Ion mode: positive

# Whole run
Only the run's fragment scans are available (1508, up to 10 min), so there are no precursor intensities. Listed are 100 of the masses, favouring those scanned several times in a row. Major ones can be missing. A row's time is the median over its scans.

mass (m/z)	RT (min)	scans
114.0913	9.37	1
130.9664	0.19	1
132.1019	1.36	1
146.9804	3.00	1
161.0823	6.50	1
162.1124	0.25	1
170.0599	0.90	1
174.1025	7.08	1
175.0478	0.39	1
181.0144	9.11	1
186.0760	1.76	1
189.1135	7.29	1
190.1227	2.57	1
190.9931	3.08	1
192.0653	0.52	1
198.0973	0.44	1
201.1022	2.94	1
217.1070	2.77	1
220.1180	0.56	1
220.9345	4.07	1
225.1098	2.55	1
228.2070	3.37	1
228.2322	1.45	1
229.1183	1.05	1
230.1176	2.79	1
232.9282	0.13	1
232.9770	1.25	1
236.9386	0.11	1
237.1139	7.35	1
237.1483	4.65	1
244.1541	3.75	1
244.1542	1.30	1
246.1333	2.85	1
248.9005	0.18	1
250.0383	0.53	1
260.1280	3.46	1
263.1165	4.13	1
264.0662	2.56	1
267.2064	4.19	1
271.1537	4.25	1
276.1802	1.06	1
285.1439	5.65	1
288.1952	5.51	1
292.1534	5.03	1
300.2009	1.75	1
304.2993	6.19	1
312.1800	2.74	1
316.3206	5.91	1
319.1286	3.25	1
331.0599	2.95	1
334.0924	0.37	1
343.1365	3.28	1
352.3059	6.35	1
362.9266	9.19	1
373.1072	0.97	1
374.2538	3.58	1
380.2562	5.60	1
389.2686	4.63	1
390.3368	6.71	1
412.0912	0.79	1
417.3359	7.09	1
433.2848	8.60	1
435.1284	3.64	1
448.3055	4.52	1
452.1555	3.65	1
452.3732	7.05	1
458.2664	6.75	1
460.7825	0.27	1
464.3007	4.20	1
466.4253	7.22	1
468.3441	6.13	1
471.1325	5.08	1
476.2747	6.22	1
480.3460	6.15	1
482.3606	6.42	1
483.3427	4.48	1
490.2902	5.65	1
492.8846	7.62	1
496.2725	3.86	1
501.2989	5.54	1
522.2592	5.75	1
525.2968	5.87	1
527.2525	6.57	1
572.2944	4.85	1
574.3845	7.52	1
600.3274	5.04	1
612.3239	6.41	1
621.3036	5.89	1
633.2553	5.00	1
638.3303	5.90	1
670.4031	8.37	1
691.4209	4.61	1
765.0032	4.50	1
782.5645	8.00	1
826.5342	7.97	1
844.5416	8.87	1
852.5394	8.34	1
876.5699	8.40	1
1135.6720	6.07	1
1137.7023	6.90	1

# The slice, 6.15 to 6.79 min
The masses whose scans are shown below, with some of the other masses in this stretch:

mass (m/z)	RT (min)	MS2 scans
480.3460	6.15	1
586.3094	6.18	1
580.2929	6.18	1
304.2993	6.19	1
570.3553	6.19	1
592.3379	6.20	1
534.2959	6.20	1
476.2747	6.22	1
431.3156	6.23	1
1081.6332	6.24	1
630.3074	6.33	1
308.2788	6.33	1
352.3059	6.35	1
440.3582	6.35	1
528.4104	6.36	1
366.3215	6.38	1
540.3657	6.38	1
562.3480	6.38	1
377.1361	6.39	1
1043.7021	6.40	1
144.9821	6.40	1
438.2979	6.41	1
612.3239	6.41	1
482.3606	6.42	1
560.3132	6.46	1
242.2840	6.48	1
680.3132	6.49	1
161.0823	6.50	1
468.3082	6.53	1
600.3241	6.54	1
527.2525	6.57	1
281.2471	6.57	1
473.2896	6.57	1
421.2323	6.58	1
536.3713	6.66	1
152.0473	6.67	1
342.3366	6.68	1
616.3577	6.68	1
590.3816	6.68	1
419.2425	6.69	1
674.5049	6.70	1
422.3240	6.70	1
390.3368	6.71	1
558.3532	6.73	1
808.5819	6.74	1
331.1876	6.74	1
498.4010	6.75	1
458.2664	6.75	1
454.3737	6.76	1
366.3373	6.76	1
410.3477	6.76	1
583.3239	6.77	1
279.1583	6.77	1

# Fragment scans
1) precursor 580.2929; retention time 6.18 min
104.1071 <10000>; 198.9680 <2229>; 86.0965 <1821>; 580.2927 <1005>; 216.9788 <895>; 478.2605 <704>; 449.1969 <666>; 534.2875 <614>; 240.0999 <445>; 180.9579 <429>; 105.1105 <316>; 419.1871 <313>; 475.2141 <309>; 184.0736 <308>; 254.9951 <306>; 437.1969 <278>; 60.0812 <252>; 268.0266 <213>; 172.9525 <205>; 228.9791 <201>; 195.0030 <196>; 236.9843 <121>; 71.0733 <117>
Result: By mass alone: 104.1071 C5H14NO+, 86.0965 C5H12N+. Possible markers: 104.1071 (choline). Formula: undetermined. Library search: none.

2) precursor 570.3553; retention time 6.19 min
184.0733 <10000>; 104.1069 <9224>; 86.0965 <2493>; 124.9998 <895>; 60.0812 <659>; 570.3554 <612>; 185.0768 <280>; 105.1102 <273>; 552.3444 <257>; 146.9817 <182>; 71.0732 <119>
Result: Level 3: LPC 22:5 | C30H52NO7P | [M+H]+.
Peaks: m/z 60.0812 C3H10N+; m/z 86.0965 C5H12N+; m/z 104.1069 C5H14NO+; m/z 124.9998 C2H6O4P+; m/z 184.0733 C5H15NO4P+; m/z 570.3554 C30H53NO7P+ precursor

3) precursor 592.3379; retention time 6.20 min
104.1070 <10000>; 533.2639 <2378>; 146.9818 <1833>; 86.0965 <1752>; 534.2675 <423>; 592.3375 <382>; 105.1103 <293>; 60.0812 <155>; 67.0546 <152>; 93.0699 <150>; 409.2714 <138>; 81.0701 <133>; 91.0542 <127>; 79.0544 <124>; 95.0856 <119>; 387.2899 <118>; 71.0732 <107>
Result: Appears at about the same time as scan 2, and the two masses fit one molecule, C30H52NO7P, as [M+H]+ there and [M+Na]+ here. A weak lead: LPC 22:5, C30H52NO7P, [M+Na]+. (p = 0.57).
Peaks: m/z 86.0965 C5H12N+; m/z 104.1070 C5H14NO+; m/z 146.9818 C2H5NaO4P+; m/z 533.2639 C27H43NaO7P+ (C3H9N lost); m/z 592.3375 C30H52NNaO7P+ precursor

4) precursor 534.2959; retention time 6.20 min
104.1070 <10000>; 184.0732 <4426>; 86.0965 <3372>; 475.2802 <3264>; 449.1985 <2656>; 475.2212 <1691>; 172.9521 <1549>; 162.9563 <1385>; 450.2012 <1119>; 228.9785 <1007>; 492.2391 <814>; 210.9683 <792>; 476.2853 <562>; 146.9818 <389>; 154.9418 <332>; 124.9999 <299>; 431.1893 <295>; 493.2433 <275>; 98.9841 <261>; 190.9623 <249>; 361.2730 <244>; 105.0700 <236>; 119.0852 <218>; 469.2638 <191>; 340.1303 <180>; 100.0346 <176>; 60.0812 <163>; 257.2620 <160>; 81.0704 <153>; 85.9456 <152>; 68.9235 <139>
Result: A weak lead: LPC 16:0, C24H50NO7P, [M+K]+. (p = 0.61).
Peaks: m/z 86.0965 C5H12N+; m/z 104.1070 C5H14NO+; m/z 162.9563 C2H5KO4P+; m/z 475.2212 C21H41KO7P+ (C3H9N lost)

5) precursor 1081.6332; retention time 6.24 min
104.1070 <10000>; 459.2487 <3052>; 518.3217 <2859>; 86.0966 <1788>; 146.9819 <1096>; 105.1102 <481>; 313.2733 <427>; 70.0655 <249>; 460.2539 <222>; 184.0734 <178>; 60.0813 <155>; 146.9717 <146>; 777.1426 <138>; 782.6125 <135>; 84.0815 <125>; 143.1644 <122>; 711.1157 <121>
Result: By mass alone: 104.1070 C5H14NO+, 86.0966 C5H12N+. Possible markers: 104.1070 (choline). Formula: undetermined. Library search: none.

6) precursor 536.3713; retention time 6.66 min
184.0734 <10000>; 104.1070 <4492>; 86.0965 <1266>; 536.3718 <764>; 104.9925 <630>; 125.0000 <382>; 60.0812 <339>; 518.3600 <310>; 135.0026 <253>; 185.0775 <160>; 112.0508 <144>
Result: LPC 19:1, C27H54NO7P, [M+H]+; lysophosphatidylcholine by its class-specific fragments. Double-bond position and branching are not determined.
Peaks: m/z 86.0965 C5H12N+; m/z 104.1070 C5H14NO+; m/z 184.0734 C5H15NO4P+; m/z 536.3718 C27H55NO7P+ precursor

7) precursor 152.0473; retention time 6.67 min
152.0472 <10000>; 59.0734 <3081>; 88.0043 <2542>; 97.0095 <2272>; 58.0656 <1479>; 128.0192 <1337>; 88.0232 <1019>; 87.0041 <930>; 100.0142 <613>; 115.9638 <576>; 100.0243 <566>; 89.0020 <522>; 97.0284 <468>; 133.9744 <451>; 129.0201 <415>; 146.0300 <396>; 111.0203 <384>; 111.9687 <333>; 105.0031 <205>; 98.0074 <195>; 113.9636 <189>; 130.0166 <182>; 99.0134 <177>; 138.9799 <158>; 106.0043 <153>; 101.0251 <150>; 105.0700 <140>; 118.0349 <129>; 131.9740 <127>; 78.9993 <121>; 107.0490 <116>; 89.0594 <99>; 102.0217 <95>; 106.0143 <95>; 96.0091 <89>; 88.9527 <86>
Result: By mass alone: 97.0284 C5H5O2+, 58.0656 C3H8N+. Formula: undetermined. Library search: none.

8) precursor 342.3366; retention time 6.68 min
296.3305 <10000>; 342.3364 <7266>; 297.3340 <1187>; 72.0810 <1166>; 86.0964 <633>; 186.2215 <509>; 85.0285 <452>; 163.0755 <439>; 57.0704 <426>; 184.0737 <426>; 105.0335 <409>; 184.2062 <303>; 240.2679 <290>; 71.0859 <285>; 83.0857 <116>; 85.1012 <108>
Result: [M+H]+ of C21H43NO2; a weak lead is 2-(hexadecylamino)-3-methylbutanoic acid, CCCCCCCCCCCCCCCCNC(C(=O)O)C(C)C or something close to it. (p = 0.70). Likely class: Carboxylic acids and derivatives.
Peaks: m/z 57.0704 C4H9+; m/z 72.0810 C4H10N+; m/z 85.0285 C4H5O2+; m/z 86.0964 C5H12N+; m/z 186.2215 C12H28N+ (C9H16O2 lost); m/z 296.3305 C20H42N+ (CH2O2 lost); m/z 342.3364 C21H44NO2+ precursor

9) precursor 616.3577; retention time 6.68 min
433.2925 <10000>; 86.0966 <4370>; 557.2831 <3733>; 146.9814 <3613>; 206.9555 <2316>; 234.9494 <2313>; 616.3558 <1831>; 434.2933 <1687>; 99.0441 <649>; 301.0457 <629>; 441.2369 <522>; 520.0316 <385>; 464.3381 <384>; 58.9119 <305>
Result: A weak lead: PC 21:1;O, C29H56NO9P, [M+Na]+. (p = 0.57).
Peaks: m/z 86.0966 C5H12N+; m/z 99.0441 C5H7O2+; m/z 146.9814 C2H5NaO4P+; m/z 206.9555 C4H2NO7P+•; m/z 301.0457 C10H15NaO7P+; m/z 433.2925 C24H42NaO5+ (C5H14NO4P lost); m/z 441.2369 C21H39NaO6P+ (C8H17NO3 lost); m/z 557.2831 C26H47NaO9P+ (C3H9N lost); m/z 616.3558 C29H56NNaO9P+ precursor

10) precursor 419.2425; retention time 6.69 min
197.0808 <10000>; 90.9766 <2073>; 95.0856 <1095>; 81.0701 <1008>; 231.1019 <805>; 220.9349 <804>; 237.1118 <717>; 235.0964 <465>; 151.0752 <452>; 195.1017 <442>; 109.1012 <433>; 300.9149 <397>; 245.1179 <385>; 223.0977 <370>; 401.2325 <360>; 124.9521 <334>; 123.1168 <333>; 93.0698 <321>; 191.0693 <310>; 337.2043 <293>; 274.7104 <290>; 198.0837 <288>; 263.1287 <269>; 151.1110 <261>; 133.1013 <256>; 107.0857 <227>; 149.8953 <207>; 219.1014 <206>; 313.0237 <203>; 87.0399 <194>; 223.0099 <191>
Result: Likely formula C24H34O6 ([M+H]+, ion C24H35O6+). (p = 0.71).
Peaks: m/z 81.0701 C6H9+; m/z 95.0856 C7H11+; m/z 109.1012 C8H13+; m/z 151.0752 C9H11O2+; m/z 195.1017 C11H15O3+; m/z 197.0808 C10H13O4+; m/z 231.1019 C14H15O3+ (C10H20O3 lost); m/z 235.0964 C13H15O4+ (C11H20O2 lost); m/z 237.1118 C13H17O4+ (C11H18O2 lost)

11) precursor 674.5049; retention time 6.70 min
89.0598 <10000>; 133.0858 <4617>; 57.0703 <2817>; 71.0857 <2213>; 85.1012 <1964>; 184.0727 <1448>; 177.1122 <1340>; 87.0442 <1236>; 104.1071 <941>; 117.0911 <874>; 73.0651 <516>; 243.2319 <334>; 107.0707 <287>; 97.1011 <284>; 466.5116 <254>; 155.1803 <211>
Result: [M+NH4]+ of C33H68O12; a weak lead is CCCCCCCCCCCOCCOCCOCCOCCOCCOCCOCCOCCOCCOCCOCCO or something close to it. (p = 0.66). Likely class: Organooxygen compounds.
Peaks: m/z 57.0703 C4H9+; m/z 71.0857 C5H11+; m/z 73.0651 C4H9O+; m/z 85.1012 C6H13+; m/z 87.0442 C4H7O2+; m/z 89.0598 C4H9O2+; m/z 117.0911 C6H13O2+; m/z 133.0858 C6H13O3+; m/z 177.1122 C8H17O4+

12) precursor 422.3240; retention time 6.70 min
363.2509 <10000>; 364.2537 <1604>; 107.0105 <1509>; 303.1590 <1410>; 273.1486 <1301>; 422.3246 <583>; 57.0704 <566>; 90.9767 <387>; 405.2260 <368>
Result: Probably CAR 16:0, C23H45NO4, as [M+Na]+. (p = 0.78).
Peaks: m/z 57.0704 C4H9+; m/z 107.0105 C4H4NaO2+; m/z 363.2509 C20H36NaO4+ (C3H9N lost); m/z 422.3246 C23H45NNaO4+ precursor

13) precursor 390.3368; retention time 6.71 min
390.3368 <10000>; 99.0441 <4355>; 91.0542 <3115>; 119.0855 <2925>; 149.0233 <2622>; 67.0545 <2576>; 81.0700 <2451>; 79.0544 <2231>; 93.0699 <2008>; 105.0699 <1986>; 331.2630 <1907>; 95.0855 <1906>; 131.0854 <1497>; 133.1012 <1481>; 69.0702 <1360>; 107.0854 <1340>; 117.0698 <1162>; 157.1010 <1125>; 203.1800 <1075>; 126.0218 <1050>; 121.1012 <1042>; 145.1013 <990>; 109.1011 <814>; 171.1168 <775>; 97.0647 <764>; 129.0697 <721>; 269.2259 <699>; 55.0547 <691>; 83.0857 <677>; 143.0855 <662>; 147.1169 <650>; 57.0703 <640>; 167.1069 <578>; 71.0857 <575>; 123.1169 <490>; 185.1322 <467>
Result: Probably FA 20:4 ester of choline, C25H44NO2, as [M]+. (p = 0.72).
Peaks: m/z 55.0547 C4H7+; m/z 57.0703 C4H9+; m/z 67.0545 C5H7+; m/z 69.0702 C5H9+; m/z 71.0857 C5H11+; m/z 79.0544 C6H7+; m/z 81.0700 C6H9+; m/z 83.0857 C6H11+; m/z 91.0542 C7H7+; m/z 93.0699 C7H9+; m/z 95.0855 C7H11+; m/z 97.0647 C6H9O+; m/z 99.0441 C5H7O2+; m/z 105.0699 C8H9+; m/z 107.0854 C8H11+; m/z 109.1011 C8H13+; m/z 117.0698 C9H9+; m/z 119.0855 C9H11+; m/z 121.1012 C9H13+; m/z 123.1169 C9H15+; m/z 129.0697 C10H9+; m/z 131.0854 C10H11+; m/z 133.1012 C10H13+; m/z 143.0855 C11H11+; m/z 145.1013 C11H13+; m/z 147.1169 C11H15+; m/z 157.1010 C12H13+; m/z 167.1069 C10H15O2+; m/z 171.1168 C13H15+; m/z 185.1322 C14H17+; m/z 203.1800 C15H23+ (C10H21NO2 lost); m/z 331.2630 C22H35O2+ (C3H9N lost); m/z 390.3368 C25H44NO2+ precursor

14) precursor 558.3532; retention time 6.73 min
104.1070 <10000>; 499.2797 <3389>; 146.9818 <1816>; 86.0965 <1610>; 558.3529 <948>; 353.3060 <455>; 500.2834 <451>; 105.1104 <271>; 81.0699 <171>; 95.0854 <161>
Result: Appears at about the same time as scan 6, and the two masses fit one molecule, C27H54NO7P, as [M+H]+ there and [M+Na]+ here. A weak lead: LPC 19:1, C27H54NO7P, [M+Na]+. (p = 0.51).
Peaks: m/z 86.0965 C5H12N+; m/z 104.1070 C5H14NO+; m/z 146.9818 C2H5NaO4P+; m/z 353.3060 C22H41O3+; m/z 499.2797 C24H45NaO7P+ (C3H9N lost); m/z 558.3529 C27H54NNaO7P+ precursor

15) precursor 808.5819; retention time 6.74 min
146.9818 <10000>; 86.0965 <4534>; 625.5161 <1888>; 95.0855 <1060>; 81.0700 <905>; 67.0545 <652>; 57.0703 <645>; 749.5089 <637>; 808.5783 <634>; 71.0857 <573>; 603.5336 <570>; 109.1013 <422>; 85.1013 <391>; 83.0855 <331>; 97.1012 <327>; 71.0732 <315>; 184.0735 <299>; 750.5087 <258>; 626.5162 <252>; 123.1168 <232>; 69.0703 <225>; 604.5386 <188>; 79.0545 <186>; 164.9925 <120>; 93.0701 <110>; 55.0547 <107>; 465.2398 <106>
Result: Likely formula C44H84NO8P ([M+Na]+, ion C44H84NNaO8P+). (p = 0.73). Likely class: Glycerophospholipids.
Peaks: m/z 57.0703 C4H9+; m/z 67.0545 C5H7+; m/z 71.0857 C5H11+; m/z 81.0700 C6H9+; m/z 86.0965 C5H12N+; m/z 95.0855 C7H11+; m/z 109.1013 C8H13+; m/z 146.9818 C2H5NaO4P+; m/z 749.5089 C41H75NaO8P+ (C3H9N lost); m/z 808.5783 C44H84NNaO8P+ precursor

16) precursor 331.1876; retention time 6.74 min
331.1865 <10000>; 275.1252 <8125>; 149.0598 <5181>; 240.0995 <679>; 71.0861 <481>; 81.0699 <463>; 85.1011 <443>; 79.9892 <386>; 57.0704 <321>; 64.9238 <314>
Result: Best ion formula, uncertain: C18H28NaO4+. A better scan would help confirm this. (p = 0.87).
Peaks: m/z 71.0861 C5H11+; m/z 81.0699 C6H9+; m/z 85.1011 C6H13+; m/z 149.0598 C9H9O2+ (C9H19NaO2 lost); m/z 275.1252 C14H20NaO4+ (C4H8 lost); m/z 331.1865 C18H28NaO4+ precursor

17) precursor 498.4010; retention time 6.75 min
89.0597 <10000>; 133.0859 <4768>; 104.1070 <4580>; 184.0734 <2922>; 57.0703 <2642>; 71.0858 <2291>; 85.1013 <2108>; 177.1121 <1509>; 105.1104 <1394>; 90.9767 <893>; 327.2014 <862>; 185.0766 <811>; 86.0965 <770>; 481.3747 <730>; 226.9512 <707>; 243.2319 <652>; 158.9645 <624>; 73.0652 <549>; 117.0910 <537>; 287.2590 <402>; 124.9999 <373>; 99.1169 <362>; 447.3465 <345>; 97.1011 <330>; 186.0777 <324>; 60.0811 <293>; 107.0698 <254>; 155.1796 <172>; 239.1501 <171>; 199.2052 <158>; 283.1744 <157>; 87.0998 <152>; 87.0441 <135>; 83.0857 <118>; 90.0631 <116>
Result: Best ion formula, uncertain: C25H56NO8+. (p = 0.68).
Peaks: m/z 57.0703 C4H9+; m/z 71.0858 C5H11+; m/z 73.0652 C4H9O+; m/z 85.1013 C6H13+; m/z 89.0597 C4H9O2+; m/z 117.0910 C6H13O2+; m/z 133.0859 C6H13O3+; m/z 177.1121 C8H17O4+; m/z 243.2319 C15H31O2+; m/z 327.2014 C14H31O8+ (C11H25N lost); m/z 481.3747 C25H53O8+ (NH3 lost)

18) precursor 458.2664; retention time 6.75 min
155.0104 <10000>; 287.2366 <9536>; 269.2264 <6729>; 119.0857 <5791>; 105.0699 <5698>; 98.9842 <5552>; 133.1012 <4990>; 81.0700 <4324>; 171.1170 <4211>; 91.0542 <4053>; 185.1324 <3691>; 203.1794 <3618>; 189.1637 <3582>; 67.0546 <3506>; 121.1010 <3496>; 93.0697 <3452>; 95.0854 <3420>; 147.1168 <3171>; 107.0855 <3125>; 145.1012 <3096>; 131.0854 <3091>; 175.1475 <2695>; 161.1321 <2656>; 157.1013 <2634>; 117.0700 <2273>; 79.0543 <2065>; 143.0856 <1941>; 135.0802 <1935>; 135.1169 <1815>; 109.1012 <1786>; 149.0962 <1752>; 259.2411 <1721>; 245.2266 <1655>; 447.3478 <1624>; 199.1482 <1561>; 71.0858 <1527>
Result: Candidate ion formulas, none certain: C23H41NO6P+ 0.81. If right, neutral C23H40NO6P, [M+H]+. Assuming C23H41NO6P+: assigned ions: 287.2366 C20H31O+, 269.2264 C20H29+, 259.2411 C19H31+, 245.2266 C18H29+, 203.1794 C15H23+, 199.1482 C15H19+, 189.1637 C14H21+, 185.1324 C14H17+, 175.1475 C13H19+, 171.1170 C13H15+, 161.1321 C12H17+, 157.1013 C12H13+, 155.0104 C3H8O5P+, 149.0962 C10H13O+, 147.1168 C11H15+, 145.1012 C11H13+, 143.0856 C11H11+, 135.1169 C10H15+, 135.0802 C9H11O+, 133.1012 C10H13+, 131.0854 C10H11+, 121.1010 C9H13+, 119.0857 C9H11+, 117.0700 C9H9+, 109.1012 C8H13+, 107.0855 C8H11+, 105.0699 C8H9+, 98.9842 H4O4P+, 95.0854 C7H11+, 93.0697 C7H9+, 91.0542 C7H7+, 81.0700 C6H9+, 79.0543 C6H7+, 71.0858 C5H11+, 67.0546 C5H7+. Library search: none.

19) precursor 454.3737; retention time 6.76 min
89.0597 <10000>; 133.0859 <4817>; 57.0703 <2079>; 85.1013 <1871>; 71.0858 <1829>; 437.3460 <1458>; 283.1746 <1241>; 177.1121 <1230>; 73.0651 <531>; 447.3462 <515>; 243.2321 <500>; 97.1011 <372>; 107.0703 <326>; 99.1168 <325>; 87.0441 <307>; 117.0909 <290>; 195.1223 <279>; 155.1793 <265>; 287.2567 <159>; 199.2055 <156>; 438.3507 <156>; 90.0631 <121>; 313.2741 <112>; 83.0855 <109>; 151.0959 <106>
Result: [M+NH4]+ of C23H48O7; a weak lead is CCCCCCCCCCCOCCOCCOCCOCCOCCOCCO or something close to it. (p = 0.67). Likely class: Organooxygen compounds.
Peaks: m/z 57.0703 C4H9+; m/z 71.0858 C5H11+; m/z 73.0651 C4H9O+; m/z 85.1013 C6H13+; m/z 89.0597 C4H9O2+; m/z 133.0859 C6H13O3+; m/z 177.1121 C8H17O4+; m/z 243.2321 C15H31O2+; m/z 283.1746 C12H27O7+ (C11H25N lost); m/z 437.3460 C23H49O7+ (NH3 lost)

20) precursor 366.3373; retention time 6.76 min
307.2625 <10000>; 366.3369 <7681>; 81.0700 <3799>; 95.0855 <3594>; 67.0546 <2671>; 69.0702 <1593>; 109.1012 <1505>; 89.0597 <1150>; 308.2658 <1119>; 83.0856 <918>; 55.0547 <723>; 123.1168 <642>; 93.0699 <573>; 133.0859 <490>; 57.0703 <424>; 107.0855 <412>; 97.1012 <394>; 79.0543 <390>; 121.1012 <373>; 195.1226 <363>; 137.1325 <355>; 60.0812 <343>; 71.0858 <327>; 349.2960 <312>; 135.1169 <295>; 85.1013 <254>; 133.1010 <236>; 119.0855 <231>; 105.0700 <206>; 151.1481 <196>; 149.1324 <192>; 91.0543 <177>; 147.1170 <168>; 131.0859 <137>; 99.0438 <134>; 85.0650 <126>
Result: A weak lead: FA 18:2 ester of choline, C23H44NO2, [M]+. (p = 0.65).
Peaks: m/z 55.0547 C4H7+; m/z 57.0703 C4H9+; m/z 67.0546 C5H7+; m/z 69.0702 C5H9+; m/z 81.0700 C6H9+; m/z 83.0856 C6H11+; m/z 93.0699 C7H9+; m/z 95.0855 C7H11+; m/z 107.0855 C8H11+; m/z 109.1012 C8H13+; m/z 123.1168 C9H15+; m/z 307.2625 C20H35O2+ (C3H9N lost); m/z 366.3369 C23H44NO2+ precursor

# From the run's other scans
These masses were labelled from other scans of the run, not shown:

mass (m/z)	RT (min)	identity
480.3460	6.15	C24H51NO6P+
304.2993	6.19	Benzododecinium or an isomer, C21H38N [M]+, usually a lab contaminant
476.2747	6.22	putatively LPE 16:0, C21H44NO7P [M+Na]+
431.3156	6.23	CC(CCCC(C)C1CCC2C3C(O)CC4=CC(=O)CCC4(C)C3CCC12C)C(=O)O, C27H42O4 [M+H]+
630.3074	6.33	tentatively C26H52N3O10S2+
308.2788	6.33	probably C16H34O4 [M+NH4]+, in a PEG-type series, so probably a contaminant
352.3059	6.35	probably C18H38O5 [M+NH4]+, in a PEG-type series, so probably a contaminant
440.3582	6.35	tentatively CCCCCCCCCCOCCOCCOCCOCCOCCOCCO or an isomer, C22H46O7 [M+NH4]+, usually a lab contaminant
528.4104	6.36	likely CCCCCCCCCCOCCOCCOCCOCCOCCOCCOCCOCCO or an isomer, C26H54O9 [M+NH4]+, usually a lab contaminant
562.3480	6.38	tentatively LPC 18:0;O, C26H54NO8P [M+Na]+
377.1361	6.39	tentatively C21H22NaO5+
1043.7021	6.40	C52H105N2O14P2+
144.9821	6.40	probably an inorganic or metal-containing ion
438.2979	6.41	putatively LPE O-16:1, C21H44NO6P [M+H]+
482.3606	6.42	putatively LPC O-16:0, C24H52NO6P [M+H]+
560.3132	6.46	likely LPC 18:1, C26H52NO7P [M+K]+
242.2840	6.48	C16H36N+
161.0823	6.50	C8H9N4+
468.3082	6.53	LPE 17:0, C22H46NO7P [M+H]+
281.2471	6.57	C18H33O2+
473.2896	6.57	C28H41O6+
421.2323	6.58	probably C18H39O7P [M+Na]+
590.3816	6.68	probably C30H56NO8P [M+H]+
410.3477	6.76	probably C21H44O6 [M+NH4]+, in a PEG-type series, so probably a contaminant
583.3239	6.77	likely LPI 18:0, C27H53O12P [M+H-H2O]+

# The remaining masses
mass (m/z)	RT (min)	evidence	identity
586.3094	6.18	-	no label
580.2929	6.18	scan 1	no label
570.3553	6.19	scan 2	LPC 22:5, C30H52NO7P [M+H]+
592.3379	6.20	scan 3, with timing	probably [M+Na]+ of the molecule that gives 570.3553 (LPC 22:5)
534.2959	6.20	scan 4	tentatively LPC 16:0, C24H50NO7P [M+K]+
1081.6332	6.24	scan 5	no label
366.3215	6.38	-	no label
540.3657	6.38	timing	probably [M+H]+ of the molecule that gives 562.3480 (tentatively LPC 18:0;O)
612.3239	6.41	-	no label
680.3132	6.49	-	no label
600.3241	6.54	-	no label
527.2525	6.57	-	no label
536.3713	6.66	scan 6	LPC 19:1, C27H54NO7P [M+H]+
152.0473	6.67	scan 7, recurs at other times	no label (perhaps background, or a peak's tail)
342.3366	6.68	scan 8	tentatively 2-(hexadecylamino)-3-methylbutanoic acid or an isomer, C21H43NO2 [M+H]+
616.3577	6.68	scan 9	tentatively PC 21:1;O, C29H56NO9P [M+Na]+
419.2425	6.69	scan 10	probably C24H34O6 [M+H]+
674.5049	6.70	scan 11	tentatively CCCCCCCCCCCOCCOCCOCCOCCOCCOCCOCCOCCOCCOCCOCCO or an isomer, C33H68O12 [M+NH4]+, usually a lab contaminant
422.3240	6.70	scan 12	likely CAR 16:0, C23H45NO4 [M+Na]+
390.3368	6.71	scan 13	likely FA 20:4 ester of choline, C25H44NO2 [M]+
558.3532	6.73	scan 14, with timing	probably [M+Na]+ of the molecule that gives 536.3713 (LPC 19:1)
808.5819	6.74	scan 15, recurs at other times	probably C44H84NO8P [M+Na]+ (perhaps background, or a peak's tail)
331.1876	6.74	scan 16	tentatively C18H28NaO4+
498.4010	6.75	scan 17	tentatively C25H56NO8+, in a PEG-type series, so probably a contaminant
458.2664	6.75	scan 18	no label
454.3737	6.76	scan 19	tentatively CCCCCCCCCCCOCCOCCOCCOCCOCCOCCO or an isomer, C23H48O7 [M+NH4]+, usually a lab contaminant
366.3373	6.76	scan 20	tentatively FA 18:2 ester of choline, C23H44NO2 [M]+
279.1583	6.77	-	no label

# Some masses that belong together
- At 6.19 min, 2 masses probably come from one molecule, LPC 22:5 (C30H52NO7P): 570.3553 [M+H]+ and 592.3379 [M+Na]+.
- At 6.38 min, 2 masses probably come from one molecule, tentatively LPC 18:0;O (C26H54NO8P): 562.3480 [M+Na]+ and 540.3657 [M+H]+.
- At 6.66 min, 2 masses probably come from one molecule, LPC 19:1 (C27H54NO7P): 536.3713 [M+H]+ and 558.3532 [M+Na]+.